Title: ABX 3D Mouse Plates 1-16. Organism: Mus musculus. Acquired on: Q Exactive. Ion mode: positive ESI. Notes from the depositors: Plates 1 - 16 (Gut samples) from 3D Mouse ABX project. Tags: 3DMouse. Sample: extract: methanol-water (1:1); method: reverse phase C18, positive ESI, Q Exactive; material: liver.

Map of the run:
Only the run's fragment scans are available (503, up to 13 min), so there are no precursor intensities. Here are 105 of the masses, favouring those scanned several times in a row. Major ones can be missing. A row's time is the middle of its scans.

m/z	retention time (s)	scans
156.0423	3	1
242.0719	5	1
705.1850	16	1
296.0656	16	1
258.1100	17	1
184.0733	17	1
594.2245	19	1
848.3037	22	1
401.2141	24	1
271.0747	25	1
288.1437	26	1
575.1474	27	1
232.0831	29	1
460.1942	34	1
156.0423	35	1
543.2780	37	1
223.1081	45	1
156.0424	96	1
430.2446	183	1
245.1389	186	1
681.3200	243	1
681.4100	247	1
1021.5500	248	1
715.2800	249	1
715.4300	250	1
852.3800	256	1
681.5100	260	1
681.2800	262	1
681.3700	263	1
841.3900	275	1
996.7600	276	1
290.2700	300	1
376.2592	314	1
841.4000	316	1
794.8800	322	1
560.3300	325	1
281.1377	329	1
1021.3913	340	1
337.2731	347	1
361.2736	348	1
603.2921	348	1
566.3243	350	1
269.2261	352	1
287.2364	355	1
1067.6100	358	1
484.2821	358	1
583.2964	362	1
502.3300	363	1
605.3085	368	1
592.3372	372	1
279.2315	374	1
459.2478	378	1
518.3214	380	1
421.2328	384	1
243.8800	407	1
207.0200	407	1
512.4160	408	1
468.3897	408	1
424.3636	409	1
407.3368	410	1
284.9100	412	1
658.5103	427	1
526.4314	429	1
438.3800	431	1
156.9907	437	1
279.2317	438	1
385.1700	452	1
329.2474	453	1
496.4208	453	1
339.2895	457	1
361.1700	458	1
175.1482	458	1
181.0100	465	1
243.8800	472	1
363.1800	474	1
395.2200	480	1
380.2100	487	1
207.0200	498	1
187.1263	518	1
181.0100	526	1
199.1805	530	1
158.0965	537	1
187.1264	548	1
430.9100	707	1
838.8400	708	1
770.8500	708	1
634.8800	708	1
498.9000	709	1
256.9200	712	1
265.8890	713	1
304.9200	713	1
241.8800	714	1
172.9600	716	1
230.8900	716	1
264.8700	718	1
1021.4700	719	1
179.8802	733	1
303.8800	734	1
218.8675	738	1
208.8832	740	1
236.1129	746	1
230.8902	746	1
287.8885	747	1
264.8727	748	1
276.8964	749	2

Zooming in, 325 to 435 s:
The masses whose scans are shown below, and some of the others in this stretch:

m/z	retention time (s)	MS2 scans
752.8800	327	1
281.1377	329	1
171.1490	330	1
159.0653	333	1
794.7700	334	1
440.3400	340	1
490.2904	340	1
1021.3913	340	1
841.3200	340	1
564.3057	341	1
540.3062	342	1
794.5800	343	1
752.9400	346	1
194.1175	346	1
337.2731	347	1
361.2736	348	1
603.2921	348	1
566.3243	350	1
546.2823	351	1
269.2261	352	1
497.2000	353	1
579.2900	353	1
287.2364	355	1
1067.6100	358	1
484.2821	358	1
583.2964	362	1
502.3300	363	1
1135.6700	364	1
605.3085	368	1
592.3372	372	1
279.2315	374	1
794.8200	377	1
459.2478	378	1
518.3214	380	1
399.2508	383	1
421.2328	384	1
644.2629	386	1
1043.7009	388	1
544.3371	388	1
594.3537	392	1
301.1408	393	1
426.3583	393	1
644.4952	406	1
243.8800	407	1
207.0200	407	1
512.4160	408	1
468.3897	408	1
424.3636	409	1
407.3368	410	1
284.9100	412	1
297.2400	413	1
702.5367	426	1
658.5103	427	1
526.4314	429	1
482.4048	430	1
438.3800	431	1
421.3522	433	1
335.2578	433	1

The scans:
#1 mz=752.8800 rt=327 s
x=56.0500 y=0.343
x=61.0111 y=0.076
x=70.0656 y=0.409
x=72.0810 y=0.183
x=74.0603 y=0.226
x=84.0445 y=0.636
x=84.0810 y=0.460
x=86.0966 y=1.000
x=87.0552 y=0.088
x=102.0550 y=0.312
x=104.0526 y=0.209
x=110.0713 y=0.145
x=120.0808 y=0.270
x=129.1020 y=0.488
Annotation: Low-mass fragments fit 120.0808 C8H10N+, 110.0713 C5H8N3+, 102.0550 C4H8NO2+, 87.0552 C3H7N2O+, 86.0966 C5H12N+, 84.0810 C5H10N+, 84.0445 C4H6NO+, 74.0603 C3H8NO+, 72.0810 C4H10N+, 70.0656 C4H8N+, 56.0500 C3H6N+. No formula scored well. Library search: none.

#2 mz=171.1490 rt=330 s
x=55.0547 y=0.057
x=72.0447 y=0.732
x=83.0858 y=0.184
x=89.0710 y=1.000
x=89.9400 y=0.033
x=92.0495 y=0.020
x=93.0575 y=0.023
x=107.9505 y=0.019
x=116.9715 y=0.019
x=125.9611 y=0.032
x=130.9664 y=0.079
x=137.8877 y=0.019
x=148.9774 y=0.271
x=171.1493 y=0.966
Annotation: [M+H]+ of C9H18N2O; best candidate, uncertain: 3-Cyclohexyl-1,1-dimethylurea, CN(C)C(=O)NC1CCCCC1. (p = 0.58).
Chance of each structure for C9H18N2O [M+H]+:
3-Cyclohexyl-1,1-dimethylurea, CN(C)C(=O)NC1CCCCC1: 0.58
something else: 0.42
Fragment ions:
171.1493 precursor
89.0710 C3H9N2O+ loss of C6H10
83.0858 C6H11+ loss of C3H8N2O
72.0447 C3H6NO+ loss of C6H13N
55.0547 C4H7+

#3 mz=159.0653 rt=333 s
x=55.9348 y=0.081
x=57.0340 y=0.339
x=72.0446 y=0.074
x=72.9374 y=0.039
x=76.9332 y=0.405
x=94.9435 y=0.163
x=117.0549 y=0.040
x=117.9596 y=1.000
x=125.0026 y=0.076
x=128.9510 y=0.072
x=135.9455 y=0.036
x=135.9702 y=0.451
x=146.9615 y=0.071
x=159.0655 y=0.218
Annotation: Ion C7H11O4+, likely [M+H]+ of C7H10O4; structure open. Much of the strong signal is not assigned to this ion.

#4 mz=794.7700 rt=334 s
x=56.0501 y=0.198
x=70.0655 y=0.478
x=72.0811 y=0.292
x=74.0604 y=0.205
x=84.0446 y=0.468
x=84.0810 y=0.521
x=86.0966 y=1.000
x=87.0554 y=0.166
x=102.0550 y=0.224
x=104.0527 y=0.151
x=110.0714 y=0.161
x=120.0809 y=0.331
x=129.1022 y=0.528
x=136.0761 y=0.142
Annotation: Low-mass fragments fit 136.0761 C8H10NO+, 129.1022 C6H13N2O+, 120.0809 C8H10N+, 110.0714 C5H8N3+, 102.0550 C4H8NO2+, 87.0554 C3H7N2O+, 86.0966 C5H12N+, 84.0810 C5H10N+, 84.0446 C4H6NO+, 74.0604 C3H8NO+, 72.0811 C4H10N+, 70.0655 C4H8N+, 56.0501 C3H6N+. No formula scored well. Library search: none.

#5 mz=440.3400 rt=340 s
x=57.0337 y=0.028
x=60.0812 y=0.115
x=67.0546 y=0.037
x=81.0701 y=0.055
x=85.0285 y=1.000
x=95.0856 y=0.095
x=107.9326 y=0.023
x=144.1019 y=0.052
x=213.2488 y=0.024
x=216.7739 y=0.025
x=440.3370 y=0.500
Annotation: Low-mass fragments fit 144.1019 C7H14NO2+, 95.0856 C7H11+, 85.0285 C4H5O2+, 81.0701 C6H9+, 60.0812 C3H10N+. No formula scored well. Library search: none.

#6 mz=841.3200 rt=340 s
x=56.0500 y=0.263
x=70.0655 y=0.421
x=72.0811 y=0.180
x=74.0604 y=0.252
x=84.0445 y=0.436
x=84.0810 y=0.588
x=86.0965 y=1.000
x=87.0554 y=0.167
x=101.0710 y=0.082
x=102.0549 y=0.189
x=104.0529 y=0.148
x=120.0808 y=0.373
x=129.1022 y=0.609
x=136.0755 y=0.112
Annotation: Low-mass fragments fit 129.1022 C6H13N2O+, 120.0808 C8H10N+, 102.0549 C4H8NO2+, 101.0710 C4H9N2O+, 87.0554 C3H7N2O+, 86.0965 C5H12N+, 84.0810 C5H10N+, 84.0445 C4H6NO+, 74.0604 C3H8NO+, 72.0811 C4H10N+, 70.0655 C4H8N+, 56.0500 C3H6N+. No formula scored well. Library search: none.

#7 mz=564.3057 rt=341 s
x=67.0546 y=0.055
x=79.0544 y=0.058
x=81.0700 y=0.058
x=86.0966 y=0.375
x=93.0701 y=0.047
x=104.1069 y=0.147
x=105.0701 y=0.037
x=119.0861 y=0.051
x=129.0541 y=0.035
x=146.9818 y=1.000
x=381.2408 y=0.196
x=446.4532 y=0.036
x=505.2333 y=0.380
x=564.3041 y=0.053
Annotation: Probably LPC 20:5, C28H48NO7P, as [M+Na]+. (p = 0.80).
Fragment ions:
564.3041 precursor
505.2333 C25H39NaO7P+ loss of C3H9N
146.9818 C2H5NaO4P+
119.0861 C9H11+
104.1069 C5H14NO+
93.0701 C7H9+
86.0966 C5H12N+
81.0700 C6H9+
79.0544 C6H7+
67.0546 C5H7+

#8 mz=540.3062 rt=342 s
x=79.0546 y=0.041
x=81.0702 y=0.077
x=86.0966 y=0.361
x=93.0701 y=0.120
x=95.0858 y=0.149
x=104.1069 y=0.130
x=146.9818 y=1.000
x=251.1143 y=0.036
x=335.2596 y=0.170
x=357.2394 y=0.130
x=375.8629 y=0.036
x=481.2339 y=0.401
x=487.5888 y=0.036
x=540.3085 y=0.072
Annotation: Tentatively the lipid LPC 18:3 (C26H48NO7P, [M+Na]+). (p = 0.64).
Fragment ions:
540.3085 precursor
481.2339 C23H39NaO7P+ loss of C3H9N
335.2596 C21H35O3+
146.9818 C2H5NaO4P+
104.1069 C5H14NO+
95.0858 C7H11+
93.0701 C7H9+
86.0966 C5H12N+
81.0702 C6H9+
79.0546 C6H7+

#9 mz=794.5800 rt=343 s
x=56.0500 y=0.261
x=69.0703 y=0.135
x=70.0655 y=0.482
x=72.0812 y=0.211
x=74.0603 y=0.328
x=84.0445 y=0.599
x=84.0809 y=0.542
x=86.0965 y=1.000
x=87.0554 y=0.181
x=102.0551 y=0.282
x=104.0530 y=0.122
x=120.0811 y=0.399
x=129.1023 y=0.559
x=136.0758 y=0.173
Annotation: Low-mass fragments fit 136.0758 C8H10NO+, 129.1023 C6H13N2O+, 120.0811 C8H10N+, 102.0551 C4H8NO2+, 87.0554 C3H7N2O+, 86.0965 C5H12N+, 84.0809 C5H10N+, 84.0445 C4H6NO+, 74.0603 C3H8NO+, 72.0812 C4H10N+, 70.0655 C4H8N+, 69.0703 C5H9+, 56.0500 C3H6N+. No formula scored well. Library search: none.

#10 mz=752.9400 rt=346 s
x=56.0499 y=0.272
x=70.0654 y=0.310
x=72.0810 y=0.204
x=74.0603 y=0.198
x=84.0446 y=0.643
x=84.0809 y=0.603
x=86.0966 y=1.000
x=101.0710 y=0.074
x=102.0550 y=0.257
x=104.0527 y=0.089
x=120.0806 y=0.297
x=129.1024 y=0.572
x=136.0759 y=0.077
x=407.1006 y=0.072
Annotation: Low-mass fragments fit 136.0759 C8H10NO+, 129.1024 C6H13N2O+, 120.0806 C8H10N+, 102.0550 C4H8NO2+, 101.0710 C4H9N2O+, 86.0966 C5H12N+, 84.0809 C5H10N+, 84.0446 C4H6NO+, 74.0603 C3H8NO+, 72.0810 C4H10N+, 70.0654 C4H8N+, 56.0499 C3H6N+. No formula scored well. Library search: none.

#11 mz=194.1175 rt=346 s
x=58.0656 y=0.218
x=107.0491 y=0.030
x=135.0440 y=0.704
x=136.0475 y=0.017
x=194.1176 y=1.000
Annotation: [M]+ of C11H16NO2; best candidate, uncertain: (4-carboxyphenyl)methyl-trimethylazanium, C[N+](C)(C)Cc1ccc(C(=O)O)cc1. (p = 0.58).
Chance of each structure for C11H16NO2 [M]+:
(4-carboxyphenyl)methyl-trimethylazanium, C[N+](C)(C)Cc1ccc(C(=O)O)cc1: 0.58
(3-carboxyphenyl)methyl-trimethylazanium, C[N+](C)(C)Cc1cccc(C(=O)O)c1: 0.06
something else: 0.36
Fragment ions:
194.1176 precursor
135.0440 C8H7O2+ loss of C3H9N
107.0491 C7H7O+ loss of C4H9NO
58.0656 C3H8N+

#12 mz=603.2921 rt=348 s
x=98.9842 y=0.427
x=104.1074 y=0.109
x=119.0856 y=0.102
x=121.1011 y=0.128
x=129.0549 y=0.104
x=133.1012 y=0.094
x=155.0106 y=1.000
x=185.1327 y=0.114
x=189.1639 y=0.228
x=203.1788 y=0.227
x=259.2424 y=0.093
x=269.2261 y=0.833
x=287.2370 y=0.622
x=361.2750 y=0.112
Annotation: Best ion formula, uncertain: C29H48O11P+. (p = 0.69).
Fragment ions:
361.2750 C23H37O3+
287.2370 C20H31O+
269.2261 C20H29+
259.2424 C19H31+
203.1788 C15H23+
189.1639 C14H21+
185.1327 C14H17+
155.0106 C3H8O5P+
133.1012 C10H13+
129.0549 C6H9O3+
121.1011 C9H13+
119.0856 C9H11+
98.9842 H4O4P+

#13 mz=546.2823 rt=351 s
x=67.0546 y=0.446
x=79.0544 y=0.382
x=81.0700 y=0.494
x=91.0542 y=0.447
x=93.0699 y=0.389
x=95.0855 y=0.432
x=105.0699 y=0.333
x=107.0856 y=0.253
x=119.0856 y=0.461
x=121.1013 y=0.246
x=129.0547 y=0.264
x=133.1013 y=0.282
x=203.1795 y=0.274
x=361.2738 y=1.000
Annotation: Tentatively the lipid LPS 20:4 (C26H44NO9P, [M+H]+). (p = 0.54).
Fragment ions:
361.2738 C23H37O3+
203.1795 C15H23+
133.1013 C10H13+
129.0547 C6H9O3+
121.1013 C9H13+
119.0856 C9H11+
107.0856 C8H11+
105.0699 C8H9+
95.0855 C7H11+
93.0699 C7H9+
91.0542 C7H7+
81.0700 C6H9+
79.0544 C6H7+
67.0546 C5H7+

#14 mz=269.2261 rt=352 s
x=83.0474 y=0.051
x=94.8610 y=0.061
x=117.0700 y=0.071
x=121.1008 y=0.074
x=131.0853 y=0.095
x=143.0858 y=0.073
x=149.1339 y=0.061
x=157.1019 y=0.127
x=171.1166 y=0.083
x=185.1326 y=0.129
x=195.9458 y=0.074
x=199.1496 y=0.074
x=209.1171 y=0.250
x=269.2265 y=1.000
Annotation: Best ion formula, uncertain: C20H29+. (p = 0.73).
Fragment ions:
269.2265 precursor
185.1326 C14H17+ loss of C6H12
171.1166 C13H15+ loss of C7H14
157.1019 C12H13+
143.0858 C11H11+
131.0853 C10H11+
121.1008 C9H13+
117.0700 C9H9+

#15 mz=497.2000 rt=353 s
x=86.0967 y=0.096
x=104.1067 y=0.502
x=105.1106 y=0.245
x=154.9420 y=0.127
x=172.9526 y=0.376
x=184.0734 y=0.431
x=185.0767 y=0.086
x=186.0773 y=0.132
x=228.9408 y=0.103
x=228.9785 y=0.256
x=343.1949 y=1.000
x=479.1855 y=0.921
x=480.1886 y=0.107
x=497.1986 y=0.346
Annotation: Low-mass fragments fit 104.1067 C5H14NO+, 86.0967 C5H12N+. No formula scored well. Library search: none.

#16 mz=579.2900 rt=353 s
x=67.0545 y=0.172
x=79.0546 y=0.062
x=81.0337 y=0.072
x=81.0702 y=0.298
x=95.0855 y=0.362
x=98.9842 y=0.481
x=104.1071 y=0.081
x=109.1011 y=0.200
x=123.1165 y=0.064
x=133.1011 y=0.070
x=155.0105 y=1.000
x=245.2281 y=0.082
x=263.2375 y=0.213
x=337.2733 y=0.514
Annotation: Best ion formula, uncertain: C27H48O11P+. (p = 0.81). Class: Glycerophospholipids.
Fragment ions:
337.2733 C21H37O3+
263.2375 C18H31O+
155.0105 C3H8O5P+
133.1011 C10H13+
123.1165 C9H15+
109.1011 C8H13+
98.9842 H4O4P+
95.0855 C7H11+
81.0702 C6H9+
81.0337 C5H5O+
79.0546 C6H7+
67.0545 C5H7+

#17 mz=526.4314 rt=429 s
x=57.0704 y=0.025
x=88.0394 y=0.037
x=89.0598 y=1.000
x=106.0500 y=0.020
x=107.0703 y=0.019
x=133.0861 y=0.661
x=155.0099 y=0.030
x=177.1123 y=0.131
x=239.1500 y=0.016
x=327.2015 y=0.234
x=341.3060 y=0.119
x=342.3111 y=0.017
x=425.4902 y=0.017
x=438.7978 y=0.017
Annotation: Ion C27H60NO8+, likely [M+NH4]+ of C27H56O8; structure open. (p = 0.97). Class: Organooxygen compounds.
Chance of each structure for C27H56O8 [M+NH4]+:
CCCCCCCCCCCCCOCCOCCOCCOCCOCCOCCOCCO: 0.19
CCCCCCCCCCCC(C)OCCOCCOCCOCCOCCOCCOCCO (in silico): 0.10
something else: 0.71
Fragment ions:
327.2015 C14H31O8+

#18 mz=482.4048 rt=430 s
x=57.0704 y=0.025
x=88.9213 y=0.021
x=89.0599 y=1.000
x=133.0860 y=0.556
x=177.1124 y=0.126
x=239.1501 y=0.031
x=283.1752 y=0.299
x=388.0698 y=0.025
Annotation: Ion C25H56NO7+, likely [M+NH4]+ of C25H52O7; structure open. (p = 0.93). Class: Organooxygen compounds.
Chance of each structure for C25H52O7 [M+NH4]+:
CCCCCCCCCCCCCOCCOCCOCCOCCOCCOCCO: 0.28
CCCCCCCCCCCC(C)OCCOCCOCCOCCOCCOCCO (in silico): 0.06
something else: 0.66
Fragment ions:
283.1752 C12H27O7+

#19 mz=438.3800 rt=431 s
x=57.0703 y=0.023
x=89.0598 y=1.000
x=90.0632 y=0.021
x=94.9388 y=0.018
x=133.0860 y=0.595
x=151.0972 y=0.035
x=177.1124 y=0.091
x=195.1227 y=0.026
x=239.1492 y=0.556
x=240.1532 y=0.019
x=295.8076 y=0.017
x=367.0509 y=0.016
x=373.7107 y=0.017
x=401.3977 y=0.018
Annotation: Ion C23H52NO6+, likely [M+NH4]+ of C23H48O6; structure open. (p = 0.90). Class: Organooxygen compounds.
Chance of each structure for C23H48O6 [M+NH4]+:
2-[2-[2-[2-(2-tridecoxyethoxy)ethoxy]ethoxy]ethoxy]ethanol, CCCCCCCCCCCCCOCCOCCOCCOCCOCCO: 0.13
CCCCCCCCCCCC(C)OCCOCCOCCOCCOCCO (in silico): 0.08
CCCCCCCC(CCCCC)OCCOCCOCCOCCOCCO: 0.03
something else: 0.76
Fragment ions:
239.1492 C10H23O6+

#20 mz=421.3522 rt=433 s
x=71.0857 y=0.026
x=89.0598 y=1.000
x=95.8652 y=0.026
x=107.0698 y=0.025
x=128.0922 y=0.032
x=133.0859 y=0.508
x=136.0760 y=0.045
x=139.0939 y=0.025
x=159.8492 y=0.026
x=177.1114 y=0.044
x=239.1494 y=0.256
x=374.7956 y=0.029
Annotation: Elutes with scan 19, and together they fit one molecule, C23H48O6, as [M+NH4]+ there and [M+H]+ here. The ion is then C23H49O6+.
Chance of each structure for C23H48O6 [M+H]+:
2-[2-[2-[2-(2-tridecoxyethoxy)ethoxy]ethoxy]ethoxy]ethanol, CCCCCCCCCCCCCOCCOCCOCCOCCOCCO: 0.16
CCCCCCCCCCCC(C)OCCOCCOCCOCCOCCO (in silico): 0.08
something else: 0.76
Fragment ions:
239.1494 C10H23O6+

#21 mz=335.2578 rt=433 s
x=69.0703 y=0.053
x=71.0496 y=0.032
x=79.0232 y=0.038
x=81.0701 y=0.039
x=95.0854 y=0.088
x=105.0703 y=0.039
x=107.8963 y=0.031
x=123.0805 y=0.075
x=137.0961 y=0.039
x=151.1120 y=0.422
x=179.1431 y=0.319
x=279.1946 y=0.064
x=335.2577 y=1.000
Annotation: The ion is C21H35O3+. (p = 0.97).
Fragment ions:
335.2577 precursor
279.1946 C17H27O3+ loss of C4H8
179.1431 C12H19O+
151.1120 C10H15O+
137.0961 C9H13O+
123.0805 C8H11O+
105.0703 C8H9+
95.0854 C7H11+
81.0701 C6H9+
71.0496 C4H7O+
69.0703 C5H9+

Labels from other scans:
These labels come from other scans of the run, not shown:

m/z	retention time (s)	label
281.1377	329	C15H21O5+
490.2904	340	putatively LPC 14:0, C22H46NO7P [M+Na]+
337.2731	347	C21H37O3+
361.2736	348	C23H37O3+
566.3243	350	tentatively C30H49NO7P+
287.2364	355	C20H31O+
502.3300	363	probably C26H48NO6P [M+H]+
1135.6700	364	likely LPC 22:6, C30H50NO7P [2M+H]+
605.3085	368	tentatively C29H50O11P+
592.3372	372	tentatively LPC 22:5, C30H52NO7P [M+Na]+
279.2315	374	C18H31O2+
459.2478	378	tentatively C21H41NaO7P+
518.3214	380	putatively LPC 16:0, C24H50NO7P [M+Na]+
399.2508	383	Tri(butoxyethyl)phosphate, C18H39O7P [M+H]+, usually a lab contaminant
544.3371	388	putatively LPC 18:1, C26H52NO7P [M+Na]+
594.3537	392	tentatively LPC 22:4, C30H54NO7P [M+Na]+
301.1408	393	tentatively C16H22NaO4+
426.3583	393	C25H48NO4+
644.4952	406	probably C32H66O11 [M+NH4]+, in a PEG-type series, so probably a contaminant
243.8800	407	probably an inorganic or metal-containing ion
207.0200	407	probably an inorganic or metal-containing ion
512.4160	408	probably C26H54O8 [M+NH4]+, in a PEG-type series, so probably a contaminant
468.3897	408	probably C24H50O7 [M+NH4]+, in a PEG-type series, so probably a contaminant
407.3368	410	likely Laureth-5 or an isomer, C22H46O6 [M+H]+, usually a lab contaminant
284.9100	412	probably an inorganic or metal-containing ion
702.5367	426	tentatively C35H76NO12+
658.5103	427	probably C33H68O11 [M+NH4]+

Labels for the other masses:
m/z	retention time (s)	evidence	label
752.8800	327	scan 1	unknown
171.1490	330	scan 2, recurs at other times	tentatively 3-Cyclohexyl-1,1-dimethylurea, C9H18N2O [M+H]+ (perhaps background, or a peak's tail)
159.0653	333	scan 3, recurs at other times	probably C7H10O4 [M+H]+ (the spectrum may be mixed) (perhaps background, or a peak's tail)
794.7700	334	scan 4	unknown
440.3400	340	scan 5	unknown
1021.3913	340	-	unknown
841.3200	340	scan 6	unknown
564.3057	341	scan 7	likely LPC 20:5, C28H48NO7P [M+Na]+
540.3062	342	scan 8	tentatively LPC 18:3, C26H48NO7P [M+Na]+
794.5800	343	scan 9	unknown
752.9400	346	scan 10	unknown
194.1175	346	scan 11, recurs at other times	tentatively (4-carboxyphenyl)methyl-trimethylazanium, C11H16NO2 [M]+, usually a lab contaminant (perhaps background, or a peak's tail)
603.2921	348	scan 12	tentatively C29H48O11P+
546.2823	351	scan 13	tentatively LPS 20:4, C26H44NO9P [M+H]+
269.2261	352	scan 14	tentatively C20H29+
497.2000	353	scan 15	unknown
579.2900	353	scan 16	tentatively C27H48O11P+
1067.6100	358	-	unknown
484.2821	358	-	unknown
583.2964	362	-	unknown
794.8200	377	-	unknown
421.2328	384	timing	probably [M+Na]+ of the molecule that gives 399.2508 (Tri(butoxyethyl)phosphate), usually a lab contaminant
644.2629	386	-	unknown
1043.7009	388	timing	probably [2M+H]+ of the molecule that gives 544.3371 (putatively LPC 18:1)
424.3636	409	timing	probably [M+NH4]+ of the molecule that gives 407.3368 (likely Laureth-5 or an isomer), usually a lab contaminant
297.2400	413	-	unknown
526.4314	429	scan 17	probably C27H56O8 [M+NH4]+
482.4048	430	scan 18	probably C25H52O7 [M+NH4]+
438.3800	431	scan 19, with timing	probably [M+NH4]+ of the molecule that gives 421.3522 (C23H48O6)
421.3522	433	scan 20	probably C23H48O6 [M+H]+
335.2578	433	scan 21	C21H35O3+

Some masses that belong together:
- At 383 s, 2 masses probably come from one molecule, Tri(butoxyethyl)phosphate (C18H39O7P), usually a lab contaminant: 399.2508 [M+H]+ and 421.2328 [M+Na]+.
- At 388 s, 2 masses probably come from one molecule, putatively LPC 18:1 (C26H52NO7P): 544.3371 [M+Na]+ and 1043.7009 [2M+H]+.
- At 410 s, 2 masses probably come from one molecule, likely Laureth-5 or an isomer (C22H46O6), usually a lab contaminant: 407.3368 [M+H]+ and 424.3636 [M+NH4]+.
- At 433 s, 2 masses probably come from one molecule, C23H48O6: 421.3522 [M+H]+ and 438.3800 [M+NH4]+.